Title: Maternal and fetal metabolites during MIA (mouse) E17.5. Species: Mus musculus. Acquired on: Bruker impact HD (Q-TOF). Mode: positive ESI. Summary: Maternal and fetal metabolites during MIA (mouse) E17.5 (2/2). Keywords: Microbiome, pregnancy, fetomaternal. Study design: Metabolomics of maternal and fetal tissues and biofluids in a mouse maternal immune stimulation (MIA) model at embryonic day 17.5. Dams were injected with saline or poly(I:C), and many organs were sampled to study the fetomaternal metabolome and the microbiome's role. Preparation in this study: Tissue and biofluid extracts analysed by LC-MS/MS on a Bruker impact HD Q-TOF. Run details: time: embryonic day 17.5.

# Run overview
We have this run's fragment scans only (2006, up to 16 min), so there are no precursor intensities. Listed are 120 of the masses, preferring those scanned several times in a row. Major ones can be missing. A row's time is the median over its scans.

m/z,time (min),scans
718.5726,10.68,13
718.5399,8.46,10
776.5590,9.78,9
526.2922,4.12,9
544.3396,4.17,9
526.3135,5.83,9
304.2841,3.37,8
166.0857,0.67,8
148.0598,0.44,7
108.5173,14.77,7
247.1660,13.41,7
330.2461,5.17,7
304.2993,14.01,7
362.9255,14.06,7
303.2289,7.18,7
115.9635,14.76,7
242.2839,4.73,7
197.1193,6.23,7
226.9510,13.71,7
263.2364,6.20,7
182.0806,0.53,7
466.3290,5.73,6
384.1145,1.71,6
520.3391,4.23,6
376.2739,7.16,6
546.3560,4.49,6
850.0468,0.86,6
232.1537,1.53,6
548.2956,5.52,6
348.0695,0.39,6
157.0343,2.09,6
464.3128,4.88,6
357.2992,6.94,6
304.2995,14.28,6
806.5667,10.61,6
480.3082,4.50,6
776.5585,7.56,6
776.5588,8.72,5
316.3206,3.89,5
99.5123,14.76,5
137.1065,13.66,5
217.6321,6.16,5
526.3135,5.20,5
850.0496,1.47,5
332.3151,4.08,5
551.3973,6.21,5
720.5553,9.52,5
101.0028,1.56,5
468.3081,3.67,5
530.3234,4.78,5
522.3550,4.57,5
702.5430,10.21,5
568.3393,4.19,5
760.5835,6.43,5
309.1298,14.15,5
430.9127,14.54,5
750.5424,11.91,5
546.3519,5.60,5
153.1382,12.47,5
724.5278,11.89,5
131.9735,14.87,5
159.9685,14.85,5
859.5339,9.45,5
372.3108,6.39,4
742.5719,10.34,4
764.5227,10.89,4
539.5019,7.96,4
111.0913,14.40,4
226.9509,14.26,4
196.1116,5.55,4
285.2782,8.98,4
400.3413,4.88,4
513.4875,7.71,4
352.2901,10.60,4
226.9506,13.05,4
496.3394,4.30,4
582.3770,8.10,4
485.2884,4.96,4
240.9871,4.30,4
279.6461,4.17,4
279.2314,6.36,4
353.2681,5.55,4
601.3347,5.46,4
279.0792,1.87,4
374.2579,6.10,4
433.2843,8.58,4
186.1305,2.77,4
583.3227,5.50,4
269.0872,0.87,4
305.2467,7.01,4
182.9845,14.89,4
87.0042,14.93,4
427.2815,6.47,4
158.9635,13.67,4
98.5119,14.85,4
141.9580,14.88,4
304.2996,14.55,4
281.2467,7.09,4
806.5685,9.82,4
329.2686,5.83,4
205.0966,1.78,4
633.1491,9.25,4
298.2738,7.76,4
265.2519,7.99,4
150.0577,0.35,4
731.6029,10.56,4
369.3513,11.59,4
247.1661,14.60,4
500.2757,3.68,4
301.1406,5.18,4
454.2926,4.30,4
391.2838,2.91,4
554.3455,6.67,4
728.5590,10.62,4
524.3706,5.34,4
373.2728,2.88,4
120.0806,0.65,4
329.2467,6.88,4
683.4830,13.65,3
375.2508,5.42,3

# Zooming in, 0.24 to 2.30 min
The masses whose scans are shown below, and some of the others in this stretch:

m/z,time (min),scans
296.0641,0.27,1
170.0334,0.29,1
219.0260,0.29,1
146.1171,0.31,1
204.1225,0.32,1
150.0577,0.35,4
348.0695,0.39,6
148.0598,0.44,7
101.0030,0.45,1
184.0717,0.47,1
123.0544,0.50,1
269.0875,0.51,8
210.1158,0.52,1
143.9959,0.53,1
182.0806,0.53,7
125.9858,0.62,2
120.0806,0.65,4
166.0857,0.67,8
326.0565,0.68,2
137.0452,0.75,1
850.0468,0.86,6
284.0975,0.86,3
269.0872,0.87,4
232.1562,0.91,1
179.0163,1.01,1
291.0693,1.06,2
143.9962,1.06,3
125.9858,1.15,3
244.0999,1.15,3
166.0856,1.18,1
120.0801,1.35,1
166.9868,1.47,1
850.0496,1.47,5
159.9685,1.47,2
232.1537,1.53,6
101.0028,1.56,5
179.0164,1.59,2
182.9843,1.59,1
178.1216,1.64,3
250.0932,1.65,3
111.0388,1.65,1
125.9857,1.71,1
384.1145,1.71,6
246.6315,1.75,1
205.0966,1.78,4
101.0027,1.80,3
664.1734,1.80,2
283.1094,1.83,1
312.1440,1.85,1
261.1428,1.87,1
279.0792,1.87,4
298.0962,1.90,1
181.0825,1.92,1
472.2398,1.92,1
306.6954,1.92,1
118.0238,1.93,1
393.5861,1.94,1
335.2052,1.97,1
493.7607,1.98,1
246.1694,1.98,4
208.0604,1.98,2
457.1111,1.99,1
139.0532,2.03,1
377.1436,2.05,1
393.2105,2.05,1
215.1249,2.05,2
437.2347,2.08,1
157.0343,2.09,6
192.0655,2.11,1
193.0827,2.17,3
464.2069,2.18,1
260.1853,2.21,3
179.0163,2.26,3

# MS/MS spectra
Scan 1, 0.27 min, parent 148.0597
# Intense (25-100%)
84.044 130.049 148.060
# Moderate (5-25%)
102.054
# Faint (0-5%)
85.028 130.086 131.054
C5H9NO4, seen as [M+H]+. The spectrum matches glutamic acid, NC(CCC(=O)O)C(=O)O (MSI level 2). Class: Carboxylic acids and derivatives.
Fragment ions:
- m/z 148.060 precursor
- m/z 130.049 C5H8NO3+
- m/z 102.054 C4H8NO2+
- m/z 85.028 C4H5O2+
- m/z 84.044 C4H6NO+

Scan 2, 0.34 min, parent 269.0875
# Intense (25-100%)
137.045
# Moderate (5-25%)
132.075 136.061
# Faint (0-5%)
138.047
Inosine, O=c1nc[nH]c2c1ncn2C1OC(CO)C(O)C1O; C10H12N4O5, [M+H]+. No standard was run. Class: Purine nucleosides.
Candidates for C10H12N4O5 [M+H]+, with the chance of each:
- Inosine, O=c1nc[nH]c2c1ncn2C1OC(CO)C(O)C1O: 0.91
- not listed: 0.09
Fragment ions:
- m/z 137.045 C5H5N4O+ (piece *n1cnc2c(=O)nc[nH]c21)

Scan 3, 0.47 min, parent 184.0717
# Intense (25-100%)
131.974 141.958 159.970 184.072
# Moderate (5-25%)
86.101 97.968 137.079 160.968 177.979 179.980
Tentative composition C5H15NO4P+. A better scan would help confirm this. Some main peaks are unassigned, so the spectrum may be mixed.

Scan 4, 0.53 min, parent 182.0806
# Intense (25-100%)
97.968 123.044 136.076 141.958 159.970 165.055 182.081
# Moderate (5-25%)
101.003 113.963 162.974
Tyrosine, NC(Cc1ccc(O)cc1)C(=O)O; C9H11NO3, [M+H]+. No standard was run.
Candidates for C9H11NO3 [M+H]+, with the chance of each:
- Tyrosine, NC(Cc1ccc(O)cc1)C(=O)O: 0.91
- not listed: 0.09
Fragment ions:
- m/z 182.081 precursor
- m/z 165.055 C9H9O3+
- m/z 136.076 C8H10NO+ tyrosine immonium
- m/z 123.044 C7H7O2+

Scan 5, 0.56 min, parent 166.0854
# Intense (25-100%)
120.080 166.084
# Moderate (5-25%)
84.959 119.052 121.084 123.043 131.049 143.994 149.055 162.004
Ion C9H12NO2+, likely [M+H]+ of C9H11NO2; structure open.
Candidates for C9H11NO2 [M+H]+, with the chance of each:
- Phenylalanine, NC(Cc1ccccc1)C(=O)O: 0.12
- not listed: 0.88
Fragment ions:
- m/z 166.084 precursor
- m/z 131.049 C9H7O+
- m/z 123.043 C7H7O2+
- m/z 120.080 C8H10N+

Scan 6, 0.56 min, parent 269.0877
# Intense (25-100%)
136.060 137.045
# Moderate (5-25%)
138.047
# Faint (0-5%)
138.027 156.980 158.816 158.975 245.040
Inosine, O=c1nc[nH]c2c1ncn2C1OC(CO)C(O)C1O; C10H12N4O5, [M+H]+. No standard was run. Class: Purine nucleosides.
Candidates for C10H12N4O5 [M+H]+, with the chance of each:
- Inosine, O=c1nc[nH]c2c1ncn2C1OC(CO)C(O)C1O: 0.90
- not listed: 0.10
Fragment ions:
- m/z 137.045 C5H5N4O+ (piece *n1cnc2c(=O)nc[nH]c21)
- m/z 136.060 C4H10NO4+

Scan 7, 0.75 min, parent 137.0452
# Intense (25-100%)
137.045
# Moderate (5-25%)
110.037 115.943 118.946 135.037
Tentative composition C5H5N4O+.

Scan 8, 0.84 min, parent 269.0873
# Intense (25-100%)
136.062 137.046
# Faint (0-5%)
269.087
Ion C10H13N4O5+, likely [M+H]+ of C10H12N4O5; structure open.
Candidates for C10H12N4O5 [M+H]+, with the chance of each:
- Inosine, O=c1nc[nH]c2c1ncn2C1OC(CO)C(O)C1O: 0.40
- Allopurinol riboside, OCC1OC(n2ncc3c(O)ncnc32)C(O)C1O: 0.14
- not listed: 0.46
Fragment ions:
- m/z 269.087 precursor
- m/z 137.046 C5H5N4O+
- m/z 136.062 C7H8N2O+•

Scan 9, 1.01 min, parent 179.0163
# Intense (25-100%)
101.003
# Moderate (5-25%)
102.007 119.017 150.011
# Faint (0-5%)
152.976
Tentative composition C4H12NaO2S2+. The call may need more than this one scan.
Fragment ions:
- m/z 101.003 C2H6NaOS+

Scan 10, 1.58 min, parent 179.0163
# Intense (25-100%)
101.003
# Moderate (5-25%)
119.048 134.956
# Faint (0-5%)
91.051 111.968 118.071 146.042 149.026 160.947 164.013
Tentative composition C4H12NaO2S2+. The call may need more than this one scan.
Fragment ions:
- m/z 101.003 C2H6NaOS+

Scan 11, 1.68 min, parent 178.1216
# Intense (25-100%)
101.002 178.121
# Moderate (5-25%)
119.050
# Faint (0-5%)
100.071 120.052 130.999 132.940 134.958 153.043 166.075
Tentative composition C11H16NO+. A better scan would help confirm this.

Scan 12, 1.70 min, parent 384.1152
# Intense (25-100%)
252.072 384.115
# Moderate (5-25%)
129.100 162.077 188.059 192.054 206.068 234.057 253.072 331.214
Level 3: C14H17N5O8 | [M+H]+ | S-N6-succinyladenosine or isomer | O=C(O)CC(Nc1ncnc2c1ncn2C1OC(CO)C(O)C1O)C(=O)O.
Fragment ions:
- m/z 384.115 precursor
- m/z 253.072 C13H9N4O2+
- m/z 252.072 C9H10N5O4+
- m/z 162.077 C7H8N5+

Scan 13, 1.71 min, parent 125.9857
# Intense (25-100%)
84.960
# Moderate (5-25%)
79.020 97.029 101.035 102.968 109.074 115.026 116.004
Likely inorganic or metal-containing ion.

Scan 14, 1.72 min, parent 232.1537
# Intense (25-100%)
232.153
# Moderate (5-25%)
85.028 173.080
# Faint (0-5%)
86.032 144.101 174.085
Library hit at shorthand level: CAR 4:0 | C11H21NO4 | [M+H]+.
Fragment ions:
- m/z 232.153 precursor
- m/z 173.080 C8H13O4+
- m/z 144.101 C7H14NO2+
- m/z 85.028 C4H5O2+

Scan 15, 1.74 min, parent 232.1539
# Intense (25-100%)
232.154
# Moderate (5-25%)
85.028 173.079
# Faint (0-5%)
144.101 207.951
Ion formula C11H22NO4+; adduct and structure open.
Fragment ions:
- m/z 232.154 precursor
- m/z 173.079 C8H13O4+
- m/z 144.101 C7H14NO2+
- m/z 85.028 C4H5O2+

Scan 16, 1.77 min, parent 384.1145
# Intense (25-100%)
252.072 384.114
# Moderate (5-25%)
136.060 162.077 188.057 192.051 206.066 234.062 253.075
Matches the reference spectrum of S-N6-succinyladenosine. Formula C14H17N5O8, ion [M+H]+, structure O=C(O)CC(Nc1ncnc2c1ncn2C1OC(CO)C(O)C1O)C(=O)O.
Fragment ions:
- m/z 384.114 precursor
- m/z 252.072 C9H10N5O4+ (piece *n1cnc2c(NC(CC(=O)O)C(=O)O)ncnc21)
- m/z 234.062 C9H8N5O3+
- m/z 192.051 C7H6N5O2+
- m/z 188.057 C8H6N5O+
- m/z 162.077 C7H8N5+
- m/z 136.060 C4H10NO4+

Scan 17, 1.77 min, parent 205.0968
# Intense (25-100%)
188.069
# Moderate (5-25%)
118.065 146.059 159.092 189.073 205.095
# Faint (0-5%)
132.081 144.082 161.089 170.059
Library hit: Tryptophan; C11H12N2O2; [M+H]+; NC(Cc1c[nH]c2ccccc12)C(=O)O. The isomer O=C(O)CNCc1c[nH]c2ccccc12 fits about as well. Class: Organoheterocyclic compounds > Indoles and derivatives.
Fragment ions:
- m/z 205.095 precursor
- m/z 188.069 C11H10NO2+
- m/z 170.059 C11H8NO+
- m/z 159.092 C10H11N2+
- m/z 146.059 C9H8NO+
- m/z 132.081 C9H10N+
- m/z 118.065 C8H8N+

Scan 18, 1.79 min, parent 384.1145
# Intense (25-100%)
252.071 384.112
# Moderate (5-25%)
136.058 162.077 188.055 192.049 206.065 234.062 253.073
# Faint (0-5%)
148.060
Level 2: S-N6-succinyladenosine | C14H17N5O8 | [M+H]+ | c1(NC(CC(=O)O)C(=O)O)ncnc2c1ncn2C1OC(CO)C(O)C1O. Class: Nucleosides, nucleotides, and analogues / Purine nucleosides.
Fragment ions:
- m/z 384.112 precursor
- m/z 234.062 C9H8N5O3+
- m/z 192.049 C6H10NO6+
- m/z 162.077 C7H8N5+

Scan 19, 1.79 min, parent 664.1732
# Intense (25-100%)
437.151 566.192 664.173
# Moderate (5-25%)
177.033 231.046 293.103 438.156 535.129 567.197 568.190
Neutral losses: H3PO4 to 566.192, C5H7NO3 to 535.129.

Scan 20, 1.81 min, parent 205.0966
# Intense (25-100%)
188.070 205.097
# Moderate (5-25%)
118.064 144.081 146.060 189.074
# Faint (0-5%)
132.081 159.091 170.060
C11H12N2O2, seen as [M+H]+. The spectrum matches Tryptophan, NC(Cc1c[nH]c2ccccc12)C(=O)O (MSI level 2). The isomer O=C(O)CNCc1c[nH]c2ccccc12 fits about as well. (Organoheterocyclic compounds / Indoles and derivatives).
Fragment ions:
- m/z 205.097 precursor
- m/z 188.070 C11H10NO2+
- m/z 170.060 C11H8NO+
- m/z 159.091 C10H11N2+
- m/z 146.060 C9H8NO+
- m/z 144.081 C10H10N+
- m/z 132.081 C9H10N+
- m/z 118.064 C8H8N+

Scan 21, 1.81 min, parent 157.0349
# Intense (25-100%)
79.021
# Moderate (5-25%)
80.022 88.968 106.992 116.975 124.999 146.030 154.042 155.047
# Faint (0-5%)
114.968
Ion formula C4H13O2S2+; adduct and structure open.
Fragment ions:
- m/z 79.021 C2H7OS+

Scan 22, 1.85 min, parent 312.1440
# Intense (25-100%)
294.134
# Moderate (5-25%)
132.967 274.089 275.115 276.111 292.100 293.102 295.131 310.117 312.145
Neutral losses: H2O to 294.134. Candidate ion formulas, none certain: C15H22NO6+, score 0.51. The first would be C15H21NO6 as [M+H]+.

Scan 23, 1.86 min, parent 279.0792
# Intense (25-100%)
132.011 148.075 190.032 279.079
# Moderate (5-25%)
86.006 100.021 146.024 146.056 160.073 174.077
[M+H]+ of C13H14N2O3S; best candidate, uncertain: O=C(O)C1CSC(Cc2c[nH]c3ccc(O)cc23)N1. Class: Carboxylic acids and derivatives.
Candidates for C13H14N2O3S [M+H]+, with the chance of each:
- O=C(O)C1CSC(Cc2c[nH]c3ccc(O)cc23)N1: 0.62
- not listed: 0.38
Fragment ions:
- m/z 279.079 precursor
- m/z 190.032 C10H8NOS+
- m/z 174.077 C10H10N2O+•
- m/z 148.075 C9H10NO+
- m/z 132.011 C4H6NO2S+
- m/z 100.021 C4H6NS+
- m/z 86.006 C3H4NS+

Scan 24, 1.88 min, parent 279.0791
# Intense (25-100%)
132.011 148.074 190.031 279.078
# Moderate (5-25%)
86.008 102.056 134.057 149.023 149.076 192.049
[M+H]+ of C13H14N2O3S; best candidate, uncertain: O=C(O)C1CSC(Cc2c[nH]c3ccc(O)cc23)N1. Class: Carboxylic acids and derivatives.
Candidates for C13H14N2O3S [M+H]+, with the chance of each:
- O=C(O)C1CSC(Cc2c[nH]c3ccc(O)cc23)N1: 0.64
- not listed: 0.36
Fragment ions:
- m/z 279.078 precursor
- m/z 190.031 C10H8NOS+
- m/z 149.023 C8H5O3+
- m/z 148.074 C9H10NO+
- m/z 132.011 C4H6NO2S+

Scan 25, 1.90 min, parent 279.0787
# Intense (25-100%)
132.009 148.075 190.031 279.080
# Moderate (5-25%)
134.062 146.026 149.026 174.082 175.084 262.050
Tentative composition C13H15N2O3S+. A better scan would help confirm this.
Candidates for C13H14N2O3S [M+H]+, with the chance of each:
- O=C(O)C1CSC(Cc2c[nH]c3ccc(O)cc23)N1: 0.27
- not listed: 0.73
Fragment ions:
- m/z 279.080 precursor
- m/z 190.031 C10H8NOS+
- m/z 149.026 C5H9O3S+
- m/z 148.075 C9H10NO+
- m/z 146.026 C5H8NO2S+

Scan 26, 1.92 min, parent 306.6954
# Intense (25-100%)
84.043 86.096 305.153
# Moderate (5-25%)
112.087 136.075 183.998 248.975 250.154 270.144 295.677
Small ions: 86.096 C5H12N+.

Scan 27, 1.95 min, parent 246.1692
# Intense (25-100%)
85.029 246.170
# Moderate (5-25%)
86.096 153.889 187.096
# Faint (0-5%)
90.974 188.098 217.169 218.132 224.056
Ion formula C12H24NO4+; adduct and structure open.

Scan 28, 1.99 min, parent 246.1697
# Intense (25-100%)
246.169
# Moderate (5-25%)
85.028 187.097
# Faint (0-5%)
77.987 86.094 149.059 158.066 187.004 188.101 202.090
Ion formula C12H24NO4+; adduct and structure open.
Fragment ions:
- m/z 246.169 precursor
- m/z 85.028 C4H5O2+

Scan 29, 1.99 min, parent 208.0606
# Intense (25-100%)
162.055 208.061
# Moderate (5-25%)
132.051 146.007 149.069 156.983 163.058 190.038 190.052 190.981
Ion C10H10NO4+, likely [M+H]+ of C10H9NO4; structure open. A better scan would help confirm this.
Fragment ions:
- m/z 208.061 precursor
- m/z 162.055 C9H8NO2+

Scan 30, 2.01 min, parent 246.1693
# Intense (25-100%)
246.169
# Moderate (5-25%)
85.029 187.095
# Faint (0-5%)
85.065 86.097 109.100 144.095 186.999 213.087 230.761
Ion formula C12H24NO4+; adduct and structure open.
Fragment ions:
- m/z 246.169 precursor
- m/z 187.095 C9H15O4+
- m/z 109.100 C8H13+
- m/z 86.097 C5H12N+
- m/z 85.065 C5H9O+
- m/z 85.029 C4H5O2+

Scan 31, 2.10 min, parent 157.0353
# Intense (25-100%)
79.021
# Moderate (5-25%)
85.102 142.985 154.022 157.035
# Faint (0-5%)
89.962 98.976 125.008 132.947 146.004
Ion formula C4H13O2S2+; adduct and structure open.
Fragment ions:
- m/z 157.035 precursor
- m/z 125.008 C3H9OS2+
- m/z 79.021 C2H7OS+

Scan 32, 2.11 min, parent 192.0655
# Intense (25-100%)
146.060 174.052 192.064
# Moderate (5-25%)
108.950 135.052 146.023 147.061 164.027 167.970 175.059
Likely (2-oxo-2,3-dihydro-1H-indol-3-yl)acetic acid, O=C(O)CC1C(O)=Nc2ccccc21 (C10H9NO3, [M+H]+). Class: Indoles and derivatives. A better scan would help confirm this.
Candidates for C10H9NO3 [M+H]+, with the chance of each:
- (2-oxo-2,3-dihydro-1H-indol-3-yl)acetic acid, O=C(O)CC1C(O)=Nc2ccccc21: 0.73
- 4-hydroxy-1,2-dihydroquinoline-2-carboxylic acid, O=C(O)C1C=C(O)c2ccccc2N1: 0.03
- not listed: 0.24
Fragment ions:
- m/z 192.064 precursor
- m/z 146.060 C9H8NO+

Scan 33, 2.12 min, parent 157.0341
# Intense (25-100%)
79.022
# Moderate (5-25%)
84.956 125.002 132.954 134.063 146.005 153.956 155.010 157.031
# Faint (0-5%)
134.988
Ion formula C4H13O2S2+; adduct and structure open. A better scan would help confirm this.
Fragment ions:
- m/z 79.022 C2H7OS+

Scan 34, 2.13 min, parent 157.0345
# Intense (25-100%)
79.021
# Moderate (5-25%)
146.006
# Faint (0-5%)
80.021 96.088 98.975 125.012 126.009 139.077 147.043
Tentative composition C4H13O2S2+.
Fragment ions:
- m/z 79.021 C2H7OS+

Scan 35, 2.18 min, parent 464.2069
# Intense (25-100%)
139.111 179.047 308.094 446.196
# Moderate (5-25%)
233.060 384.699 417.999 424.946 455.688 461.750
Neutral losses: H2O to 446.196.

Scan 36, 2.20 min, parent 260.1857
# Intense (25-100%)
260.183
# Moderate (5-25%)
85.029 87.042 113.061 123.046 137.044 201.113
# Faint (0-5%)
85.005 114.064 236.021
Tentative composition C13H26NO4+.

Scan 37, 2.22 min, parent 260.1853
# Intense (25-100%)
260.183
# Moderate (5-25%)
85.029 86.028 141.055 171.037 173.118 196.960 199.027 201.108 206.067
Tentative composition C13H26NO4+.

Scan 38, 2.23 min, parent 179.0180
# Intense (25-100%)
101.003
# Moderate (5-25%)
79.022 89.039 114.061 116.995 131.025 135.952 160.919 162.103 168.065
Small ions: 89.039 C7H5+.

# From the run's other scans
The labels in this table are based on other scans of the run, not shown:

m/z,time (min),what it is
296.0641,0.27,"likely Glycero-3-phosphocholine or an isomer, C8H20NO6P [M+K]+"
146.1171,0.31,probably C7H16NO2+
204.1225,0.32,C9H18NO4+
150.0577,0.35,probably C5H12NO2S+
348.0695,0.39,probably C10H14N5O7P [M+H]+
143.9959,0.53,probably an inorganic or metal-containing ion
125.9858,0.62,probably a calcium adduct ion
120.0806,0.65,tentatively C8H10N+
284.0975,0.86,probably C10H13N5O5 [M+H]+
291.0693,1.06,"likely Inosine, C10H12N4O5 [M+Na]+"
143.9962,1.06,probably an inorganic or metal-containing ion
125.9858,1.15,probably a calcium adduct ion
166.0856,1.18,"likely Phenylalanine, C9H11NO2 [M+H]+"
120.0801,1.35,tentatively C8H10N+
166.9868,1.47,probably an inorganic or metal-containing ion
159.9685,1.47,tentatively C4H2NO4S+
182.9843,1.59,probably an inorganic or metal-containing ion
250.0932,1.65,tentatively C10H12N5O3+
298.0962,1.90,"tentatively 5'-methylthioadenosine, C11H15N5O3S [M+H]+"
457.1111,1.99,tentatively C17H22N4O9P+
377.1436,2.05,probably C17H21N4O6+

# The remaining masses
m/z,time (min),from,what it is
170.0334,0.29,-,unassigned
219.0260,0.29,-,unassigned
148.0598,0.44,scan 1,"putatively glutamic acid, C5H9NO4 [M+H]+"
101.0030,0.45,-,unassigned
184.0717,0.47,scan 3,tentatively C5H15NO4P+ (the spectrum may be mixed)
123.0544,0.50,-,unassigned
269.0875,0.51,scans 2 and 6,"Inosine, C10H12N4O5 [M+H]+"
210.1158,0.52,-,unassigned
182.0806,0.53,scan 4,"Tyrosine, C9H11NO3 [M+H]+"
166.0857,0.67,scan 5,probably C9H11NO2 [M+H]+
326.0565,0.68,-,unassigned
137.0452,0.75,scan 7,tentatively C5H5N4O+
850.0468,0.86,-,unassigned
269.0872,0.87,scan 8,probably C10H12N4O5 [M+H]+
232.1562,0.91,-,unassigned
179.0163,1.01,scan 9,tentatively C4H12NaO2S2+
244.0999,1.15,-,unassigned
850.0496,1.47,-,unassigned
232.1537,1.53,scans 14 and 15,"putatively CAR 4:0, C11H21NO4 [M+H]+"
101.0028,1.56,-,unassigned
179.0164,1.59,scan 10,tentatively C4H12NaO2S2+
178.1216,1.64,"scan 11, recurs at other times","tentatively C11H16NO+ (perhaps background, or a peak's tail)"
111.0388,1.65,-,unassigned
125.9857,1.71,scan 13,probably an inorganic or metal-containing ion
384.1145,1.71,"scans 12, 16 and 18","putatively S-N6-succinyladenosine, C14H17N5O8 [M+H]+"
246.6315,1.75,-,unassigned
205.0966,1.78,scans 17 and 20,"putatively Tryptophan or an isomer, C11H12N2O2 [M+H]+"
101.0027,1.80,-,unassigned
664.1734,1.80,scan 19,unassigned
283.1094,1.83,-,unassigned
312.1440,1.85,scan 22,unassigned
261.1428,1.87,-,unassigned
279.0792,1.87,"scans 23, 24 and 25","tentatively O=C(O)C1CSC(Cc2c[nH]c3ccc(O)cc23)N1, C13H14N2O3S [M+H]+"
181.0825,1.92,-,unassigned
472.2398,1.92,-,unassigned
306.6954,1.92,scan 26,unassigned
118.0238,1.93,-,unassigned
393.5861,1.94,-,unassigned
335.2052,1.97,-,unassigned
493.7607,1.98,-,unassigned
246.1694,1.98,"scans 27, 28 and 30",probably C12H24NO4+
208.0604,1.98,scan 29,probably C10H9NO4 [M+H]+
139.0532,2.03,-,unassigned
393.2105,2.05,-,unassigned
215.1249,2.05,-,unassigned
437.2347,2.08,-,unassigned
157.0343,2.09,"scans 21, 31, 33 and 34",C4H13O2S2+
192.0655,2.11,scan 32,"likely (2-oxo-2,3-dihydro-1H-indol-3-yl)acetic acid, C10H9NO3 [M+H]+"
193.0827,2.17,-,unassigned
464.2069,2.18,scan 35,unassigned
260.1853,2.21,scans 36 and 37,tentatively C13H26NO4+
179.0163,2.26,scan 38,unassigned